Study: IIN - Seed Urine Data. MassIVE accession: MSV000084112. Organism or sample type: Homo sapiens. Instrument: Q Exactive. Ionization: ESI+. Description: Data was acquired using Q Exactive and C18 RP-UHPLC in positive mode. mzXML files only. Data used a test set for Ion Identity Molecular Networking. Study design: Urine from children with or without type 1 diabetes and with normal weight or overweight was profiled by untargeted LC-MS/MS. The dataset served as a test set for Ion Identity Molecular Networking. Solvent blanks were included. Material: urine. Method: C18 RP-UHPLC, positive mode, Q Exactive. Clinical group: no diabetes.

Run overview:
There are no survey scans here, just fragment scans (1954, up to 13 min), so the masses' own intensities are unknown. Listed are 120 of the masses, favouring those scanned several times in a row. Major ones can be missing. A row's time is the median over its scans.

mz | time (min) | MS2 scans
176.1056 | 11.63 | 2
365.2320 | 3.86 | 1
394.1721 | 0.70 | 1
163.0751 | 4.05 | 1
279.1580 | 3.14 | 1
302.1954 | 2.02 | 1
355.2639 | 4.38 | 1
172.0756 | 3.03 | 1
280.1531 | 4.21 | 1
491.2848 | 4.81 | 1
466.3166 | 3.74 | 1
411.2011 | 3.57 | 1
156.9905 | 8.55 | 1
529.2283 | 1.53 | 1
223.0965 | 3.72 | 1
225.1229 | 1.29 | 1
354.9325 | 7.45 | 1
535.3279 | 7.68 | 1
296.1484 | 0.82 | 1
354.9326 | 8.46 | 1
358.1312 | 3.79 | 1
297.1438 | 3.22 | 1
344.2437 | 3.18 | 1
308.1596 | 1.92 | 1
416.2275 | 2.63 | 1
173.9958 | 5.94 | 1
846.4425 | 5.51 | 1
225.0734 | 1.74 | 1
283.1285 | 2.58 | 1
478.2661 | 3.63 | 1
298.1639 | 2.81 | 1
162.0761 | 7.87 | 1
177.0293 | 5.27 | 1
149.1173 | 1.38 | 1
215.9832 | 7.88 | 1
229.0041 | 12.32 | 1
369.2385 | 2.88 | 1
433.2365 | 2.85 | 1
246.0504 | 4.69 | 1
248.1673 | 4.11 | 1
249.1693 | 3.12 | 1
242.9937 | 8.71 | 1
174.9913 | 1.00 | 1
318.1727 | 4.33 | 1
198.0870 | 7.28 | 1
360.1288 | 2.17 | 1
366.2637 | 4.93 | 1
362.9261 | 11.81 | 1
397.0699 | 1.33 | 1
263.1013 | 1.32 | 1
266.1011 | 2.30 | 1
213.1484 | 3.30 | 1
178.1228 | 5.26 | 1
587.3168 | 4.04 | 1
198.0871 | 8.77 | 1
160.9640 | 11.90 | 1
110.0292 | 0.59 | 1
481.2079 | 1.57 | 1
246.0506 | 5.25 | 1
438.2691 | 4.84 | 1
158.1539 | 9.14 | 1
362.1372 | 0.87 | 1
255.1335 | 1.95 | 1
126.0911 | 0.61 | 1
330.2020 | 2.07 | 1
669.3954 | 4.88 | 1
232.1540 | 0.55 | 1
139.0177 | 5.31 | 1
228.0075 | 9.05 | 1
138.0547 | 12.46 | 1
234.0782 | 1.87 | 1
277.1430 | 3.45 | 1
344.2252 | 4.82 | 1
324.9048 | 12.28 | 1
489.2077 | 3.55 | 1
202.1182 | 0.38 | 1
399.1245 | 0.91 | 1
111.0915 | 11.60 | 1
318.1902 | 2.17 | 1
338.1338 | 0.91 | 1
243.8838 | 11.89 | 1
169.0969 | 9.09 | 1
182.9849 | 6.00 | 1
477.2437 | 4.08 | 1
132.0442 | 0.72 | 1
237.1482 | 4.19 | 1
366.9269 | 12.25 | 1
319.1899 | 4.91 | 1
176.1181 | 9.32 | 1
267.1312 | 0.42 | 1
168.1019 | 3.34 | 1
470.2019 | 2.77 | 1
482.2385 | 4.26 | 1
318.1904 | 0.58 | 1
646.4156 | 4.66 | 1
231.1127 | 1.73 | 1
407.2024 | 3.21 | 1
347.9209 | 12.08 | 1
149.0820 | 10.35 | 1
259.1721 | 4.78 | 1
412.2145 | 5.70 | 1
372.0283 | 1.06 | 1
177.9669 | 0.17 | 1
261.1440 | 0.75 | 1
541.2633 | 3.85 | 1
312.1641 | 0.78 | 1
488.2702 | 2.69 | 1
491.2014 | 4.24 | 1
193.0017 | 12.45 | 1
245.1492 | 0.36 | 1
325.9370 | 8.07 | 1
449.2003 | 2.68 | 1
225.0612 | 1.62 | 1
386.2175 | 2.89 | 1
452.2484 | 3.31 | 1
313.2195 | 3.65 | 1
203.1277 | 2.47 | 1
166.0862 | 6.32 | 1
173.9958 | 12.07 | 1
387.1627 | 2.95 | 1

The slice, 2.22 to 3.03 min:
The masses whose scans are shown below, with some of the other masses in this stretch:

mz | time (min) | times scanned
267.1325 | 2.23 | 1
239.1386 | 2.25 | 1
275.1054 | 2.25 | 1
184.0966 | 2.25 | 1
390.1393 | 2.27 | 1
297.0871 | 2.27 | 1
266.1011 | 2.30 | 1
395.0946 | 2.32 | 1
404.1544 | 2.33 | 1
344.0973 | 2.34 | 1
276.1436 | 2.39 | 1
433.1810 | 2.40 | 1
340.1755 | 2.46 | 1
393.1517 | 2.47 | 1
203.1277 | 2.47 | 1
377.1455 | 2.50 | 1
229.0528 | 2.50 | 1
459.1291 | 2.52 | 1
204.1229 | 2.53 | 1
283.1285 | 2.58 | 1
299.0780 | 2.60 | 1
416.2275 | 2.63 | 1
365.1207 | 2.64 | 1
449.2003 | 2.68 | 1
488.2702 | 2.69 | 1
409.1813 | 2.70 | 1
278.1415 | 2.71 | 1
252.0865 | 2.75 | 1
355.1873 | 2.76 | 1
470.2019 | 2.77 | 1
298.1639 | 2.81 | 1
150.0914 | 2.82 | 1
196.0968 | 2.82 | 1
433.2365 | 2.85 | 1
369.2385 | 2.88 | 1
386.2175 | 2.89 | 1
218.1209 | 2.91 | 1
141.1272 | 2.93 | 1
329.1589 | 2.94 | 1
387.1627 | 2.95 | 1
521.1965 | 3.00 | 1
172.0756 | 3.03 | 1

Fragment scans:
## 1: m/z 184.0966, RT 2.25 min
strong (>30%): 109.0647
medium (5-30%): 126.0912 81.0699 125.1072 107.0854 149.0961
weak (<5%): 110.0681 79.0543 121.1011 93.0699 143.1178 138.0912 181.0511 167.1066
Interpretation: Ion C9H14NO3+, likely [M+H]+ of C9H13NO3; structure open. Estimated probability 0.71.
Fragment ions: 126.0912 C7H12NO+; 109.0647 C7H9O+; 107.0854 C8H11+; 81.0699 C6H9+

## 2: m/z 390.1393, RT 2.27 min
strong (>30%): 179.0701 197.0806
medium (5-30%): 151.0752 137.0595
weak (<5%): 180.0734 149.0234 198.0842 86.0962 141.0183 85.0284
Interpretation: Ion C16H24NO10+, likely [M+NH4]+ of C16H20O10; structure open. Estimated probability 0.96. Likely class: Organooxygen compounds.
Fragment ions: 197.0806 C10H13O4+; 179.0701 C10H11O3+; 151.0752 C9H11O2+; 149.0234 C8H5O3+; 137.0595 C8H9O2+

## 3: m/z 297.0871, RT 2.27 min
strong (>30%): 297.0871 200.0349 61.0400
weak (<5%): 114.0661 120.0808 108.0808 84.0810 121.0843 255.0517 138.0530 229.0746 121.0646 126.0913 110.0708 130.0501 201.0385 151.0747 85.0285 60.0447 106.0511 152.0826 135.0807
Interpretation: Ion C11H18N2NaO4S+, likely [M+Na]+ of C11H18N2O4S; structure open. Estimated probability 0.92. Likely class: Carboxylic acids and derivatives. This ion alone may not settle the call.
Fragment ions: 297.0871 precursor; 200.0349 C6H11NNaO3S+; 120.0808 C8H10N+; 108.0808 C7H10N+; 84.0810 C5H10N+

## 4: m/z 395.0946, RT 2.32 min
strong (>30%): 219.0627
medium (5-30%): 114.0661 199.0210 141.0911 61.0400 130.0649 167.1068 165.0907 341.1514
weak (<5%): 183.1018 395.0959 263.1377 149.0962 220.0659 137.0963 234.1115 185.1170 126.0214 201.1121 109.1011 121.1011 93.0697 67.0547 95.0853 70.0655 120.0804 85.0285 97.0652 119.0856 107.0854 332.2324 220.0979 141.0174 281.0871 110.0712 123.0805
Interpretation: Comes out with scan 2, and together they fit one molecule, C16H20O10, as [M+NH4]+ there and [M+Na]+ here. The ion is then C16H20NaO10+.
Fragment ions: 395.0959 precursor; 219.0627 C10H12NaO4+; 199.0210 C6H8NaO6+; 183.1018 C10H15O3+; 167.1068 C10H15O2+; 165.0907 C10H13O2+; 141.0911 C8H13O2+

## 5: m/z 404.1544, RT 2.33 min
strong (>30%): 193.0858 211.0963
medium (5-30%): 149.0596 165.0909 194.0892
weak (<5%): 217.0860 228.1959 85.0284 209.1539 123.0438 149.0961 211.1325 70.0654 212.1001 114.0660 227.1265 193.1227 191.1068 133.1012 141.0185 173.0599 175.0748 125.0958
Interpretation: Ion C17H26NO10+, likely [M+NH4]+ of C17H22O10; structure open. Estimated probability 0.95. Likely class: Organooxygen compounds.
Fragment ions: 217.0860 C13H13O3+; 211.0963 C11H15O4+; 193.0858 C11H13O3+; 165.0909 C10H13O2+; 149.0596 C9H9O2+; 85.0284 C4H5O2+
Chance of each structure for C17H22O10 [M+NH4]+: 0.16 COc1cc(CCC(=O)OC2OC(C(=O)O)C(O)C(O)C2O)cc(OC)c1 (in silico); 0.04 5-(3',5'-dihydroxyphenyl)-valeric acid-O-glucuronide, O=C(CCCCc1cc(O)cc(O)c1)OC1OC(C(=O)O)C(O)C(O)C1O; 0.80 other

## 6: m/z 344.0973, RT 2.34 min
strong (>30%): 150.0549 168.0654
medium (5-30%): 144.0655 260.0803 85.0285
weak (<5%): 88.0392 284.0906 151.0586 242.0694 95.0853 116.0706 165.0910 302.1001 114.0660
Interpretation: Ion C14H18NO9+, likely [M+H]+ of C14H17NO9; structure open. Estimated probability 0.98. Likely class: Organooxygen compounds.
Fragment ions: 168.0654 C8H10NO3+; 150.0549 C8H8NO2+; 144.0655 C6H10NO3+; 88.0392 C3H6NO2+; 85.0285 C4H5O2+

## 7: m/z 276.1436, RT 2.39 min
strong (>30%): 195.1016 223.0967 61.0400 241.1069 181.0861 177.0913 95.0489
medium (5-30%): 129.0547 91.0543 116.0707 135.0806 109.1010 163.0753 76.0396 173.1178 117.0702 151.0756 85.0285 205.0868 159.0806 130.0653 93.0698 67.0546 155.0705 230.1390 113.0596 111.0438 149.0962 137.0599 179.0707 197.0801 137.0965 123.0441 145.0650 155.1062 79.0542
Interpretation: Ion formula C12H22NO6+; adduct and structure open. Estimated probability 0.93.
Fragment ions: 241.1069 C12H17O5+; 230.1390 C11H20NO4+; 223.0967 C12H15O4+; 205.0868 C12H13O3+; 197.0801 C10H13O4+; 195.1016 C11H15O3+; 181.0861 C10H13O3+; 179.0707 C10H11O3+; 177.0913 C11H13O2+; 173.1178 C9H17O3+; 163.0753 C10H11O2+; 159.0806 C11H11O+; 155.1062 C9H15O2+; 155.0705 C8H11O3+; 151.0756 C9H11O2+; 149.0962 C10H13O+; 145.0650 C10H9O+; 137.0965 C9H13O+; 137.0599 C8H9O2+; 135.0806 C9H11O+; 129.0547 C6H9O3+; 123.0441 C7H7O2+; 117.0702 C9H9+; 113.0596 C6H9O2+; 111.0438 C6H7O2+; 109.1010 C8H13+; 95.0489 C6H7O+; 93.0698 C7H9+; 91.0543 C7H7+; 85.0285 C4H5O2+; 79.0542 C6H7+; 67.0546 C5H7+

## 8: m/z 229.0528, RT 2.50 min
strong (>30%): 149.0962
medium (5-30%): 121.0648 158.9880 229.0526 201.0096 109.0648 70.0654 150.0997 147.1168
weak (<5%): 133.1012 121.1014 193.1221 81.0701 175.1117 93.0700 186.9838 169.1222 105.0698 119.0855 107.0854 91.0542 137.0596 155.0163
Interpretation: Mass differences fit SO3 to 149.0962. By mass alone: 149.0962 C10H13O+, 121.0648 C8H9O+, 109.0648 C7H9O+. Ranked ion formulas (unconfirmed): C10H13O4S+, score 0.27.

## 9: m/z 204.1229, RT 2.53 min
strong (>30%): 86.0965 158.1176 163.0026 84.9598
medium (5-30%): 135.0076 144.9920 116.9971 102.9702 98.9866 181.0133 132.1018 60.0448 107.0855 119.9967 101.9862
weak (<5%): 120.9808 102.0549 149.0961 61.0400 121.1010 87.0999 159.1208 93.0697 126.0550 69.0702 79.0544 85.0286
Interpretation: Ion formula C9H18NO4+; adduct and structure open. Estimated probability 0.98. Likely class: Carboxylic acids and derivatives. This scan alone may not settle the call.
Fragment ions: 158.1176 C8H16NO2+; 132.1018 C6H14NO2+; 107.0855 C8H11+; 86.0965 C5H12N+; 60.0448 C2H6NO+

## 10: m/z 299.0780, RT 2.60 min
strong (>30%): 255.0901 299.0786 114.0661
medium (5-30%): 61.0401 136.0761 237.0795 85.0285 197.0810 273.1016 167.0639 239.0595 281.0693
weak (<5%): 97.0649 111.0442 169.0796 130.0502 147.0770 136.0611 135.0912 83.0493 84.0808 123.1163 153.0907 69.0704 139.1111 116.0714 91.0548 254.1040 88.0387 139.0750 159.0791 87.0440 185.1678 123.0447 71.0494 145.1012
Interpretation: By mass alone: 136.0761 C8H10NO+, 114.0661 C4H8N3O+, 85.0285 C4H5O2+. Possible markers: 136.0761 (tyrosine immonium).

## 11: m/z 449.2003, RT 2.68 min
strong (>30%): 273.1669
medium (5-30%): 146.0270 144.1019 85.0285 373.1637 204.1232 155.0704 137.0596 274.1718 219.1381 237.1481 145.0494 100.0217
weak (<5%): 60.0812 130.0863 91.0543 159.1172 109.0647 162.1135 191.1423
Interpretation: By mass alone: 155.0704 C8H11O3+, 144.1019 C7H14NO2+, 85.0285 C4H5O2+.

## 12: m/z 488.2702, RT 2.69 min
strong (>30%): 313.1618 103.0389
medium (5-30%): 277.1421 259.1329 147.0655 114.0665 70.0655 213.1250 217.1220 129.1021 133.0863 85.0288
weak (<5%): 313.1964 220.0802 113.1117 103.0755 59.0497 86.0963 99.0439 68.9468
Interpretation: Tentative composition C20H42NO12+. Some main peaks are unassigned, so the spectrum may be mixed.

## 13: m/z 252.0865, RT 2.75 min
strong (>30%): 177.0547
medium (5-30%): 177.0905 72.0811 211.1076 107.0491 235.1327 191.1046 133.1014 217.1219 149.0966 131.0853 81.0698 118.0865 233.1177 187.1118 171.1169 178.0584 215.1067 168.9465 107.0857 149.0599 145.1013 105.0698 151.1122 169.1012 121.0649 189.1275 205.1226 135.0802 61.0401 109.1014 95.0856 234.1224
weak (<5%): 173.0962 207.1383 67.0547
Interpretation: Tentative composition C12H14NO5+. Estimated probability 0.84.
Fragment ions: 177.0905 C11H13O2+; 177.0547 C10H9O3+; 149.0966 C10H13O+; 149.0599 C9H9O2+; 145.1013 C11H13+; 135.0802 C9H11O+; 133.1014 C10H13+; 131.0853 C10H11+; 121.0649 C8H9O+; 107.0857 C8H11+; 107.0491 C7H7O+; 105.0698 C8H9+; 95.0856 C7H11+; 81.0698 C6H9+; 72.0811 C4H10N+
Chance of each structure for C12H13NO5 [M+H]+: 0.06 Prolipyrone C, CC(=CC(=O)NCC(=O)O)c1ccc(C)c(=O)o1; 0.05 N-feruloylglycine, COc1cc(C=CC(=O)NCC(=O)O)ccc1O; 0.89 other

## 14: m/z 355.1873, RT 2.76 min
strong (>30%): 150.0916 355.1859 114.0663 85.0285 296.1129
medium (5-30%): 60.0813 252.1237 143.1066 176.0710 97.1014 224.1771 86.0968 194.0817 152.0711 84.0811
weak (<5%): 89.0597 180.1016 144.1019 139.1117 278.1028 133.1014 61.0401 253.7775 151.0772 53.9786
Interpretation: Mass differences fit C3H9N to 296.1129. By mass alone: 152.0711 C8H10NO2+, 150.0916 C9H12NO+, 143.1066 C8H15O2+, 114.0663 C4H8N3O+, 97.1014 C7H13+, 86.0968 C5H12N+, 85.0285 C4H5O2+, 84.0811 C5H10N+, 60.0813 C3H10N+. Possible markers: 85.0285 (the acylcarnitine marker). Ranked ion formulas (unconfirmed): C18H23N6O2+, score 0.25.

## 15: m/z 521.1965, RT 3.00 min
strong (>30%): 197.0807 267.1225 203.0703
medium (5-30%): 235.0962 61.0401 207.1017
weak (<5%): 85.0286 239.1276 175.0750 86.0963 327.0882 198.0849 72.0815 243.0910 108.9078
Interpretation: Ranked ion formulas (unconfirmed): C21H33N2O13+, score 0.82. Assuming C21H33N2O13+: assigned product ions: 267.1225 C14H19O5+, 239.1276 C13H19O4+, 235.0962 C13H15O4+, 207.1017 C12H15O3+, 203.0703 C12H11O3+, 197.0807 C10H13O4+, 85.0286 C4H5O2+.

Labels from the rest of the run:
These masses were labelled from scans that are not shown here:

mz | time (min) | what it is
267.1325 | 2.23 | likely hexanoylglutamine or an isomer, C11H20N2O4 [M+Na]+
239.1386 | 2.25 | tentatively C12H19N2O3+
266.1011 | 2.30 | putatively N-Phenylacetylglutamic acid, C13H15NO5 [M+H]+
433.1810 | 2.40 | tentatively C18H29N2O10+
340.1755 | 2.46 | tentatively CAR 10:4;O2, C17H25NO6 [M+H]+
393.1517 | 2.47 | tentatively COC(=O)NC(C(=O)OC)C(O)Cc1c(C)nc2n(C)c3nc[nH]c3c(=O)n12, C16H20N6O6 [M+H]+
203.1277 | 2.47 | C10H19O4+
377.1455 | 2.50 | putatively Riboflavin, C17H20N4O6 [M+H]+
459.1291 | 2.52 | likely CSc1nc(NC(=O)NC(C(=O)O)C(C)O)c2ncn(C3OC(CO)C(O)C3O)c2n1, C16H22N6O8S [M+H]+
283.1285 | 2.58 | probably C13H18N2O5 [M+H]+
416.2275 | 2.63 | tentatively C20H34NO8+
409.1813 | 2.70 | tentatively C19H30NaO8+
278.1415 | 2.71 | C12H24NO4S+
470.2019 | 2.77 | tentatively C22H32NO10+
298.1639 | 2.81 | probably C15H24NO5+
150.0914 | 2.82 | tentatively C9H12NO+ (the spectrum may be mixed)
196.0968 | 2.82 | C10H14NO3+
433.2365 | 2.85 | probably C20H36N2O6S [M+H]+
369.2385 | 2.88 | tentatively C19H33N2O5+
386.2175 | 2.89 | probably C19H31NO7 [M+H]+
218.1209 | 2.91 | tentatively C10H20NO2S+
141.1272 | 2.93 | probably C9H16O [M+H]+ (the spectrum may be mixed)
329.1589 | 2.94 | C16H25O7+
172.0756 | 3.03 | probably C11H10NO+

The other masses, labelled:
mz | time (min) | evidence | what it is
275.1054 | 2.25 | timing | probably [M+H]+ of the molecule that gives 297.0871 (C11H18N2O4S)
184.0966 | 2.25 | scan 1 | probably C9H13NO3 [M+H]+
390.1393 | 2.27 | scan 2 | probably C16H20O10 [M+NH4]+
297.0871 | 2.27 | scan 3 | probably C11H18N2O4S [M+Na]+
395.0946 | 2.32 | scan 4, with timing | probably [M+Na]+ of the molecule that gives 390.1393 (C16H20O10)
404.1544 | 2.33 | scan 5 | probably C17H22O10 [M+NH4]+
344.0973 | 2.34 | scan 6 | probably C14H17NO9 [M+H]+
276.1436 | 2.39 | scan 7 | C12H22NO6+
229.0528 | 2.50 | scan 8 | unknown
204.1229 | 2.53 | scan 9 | probably C9H18NO4+
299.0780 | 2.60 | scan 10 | unknown
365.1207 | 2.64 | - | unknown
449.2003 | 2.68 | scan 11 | unknown
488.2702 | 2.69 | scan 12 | tentatively C20H42NO12+ (the spectrum may be mixed)
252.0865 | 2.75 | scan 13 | tentatively C12H14NO5+
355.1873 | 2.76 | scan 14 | unknown
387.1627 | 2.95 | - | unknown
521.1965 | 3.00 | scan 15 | unknown

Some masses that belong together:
- At 2.27 min, 2 masses probably come from one molecule, C16H20O10: 390.1393 [M+NH4]+ and 395.0946 [M+Na]+.
- At 2.27 min, 2 masses probably come from one molecule, C11H18N2O4S: 297.0871 [M+Na]+ and 275.1054 [M+H]+.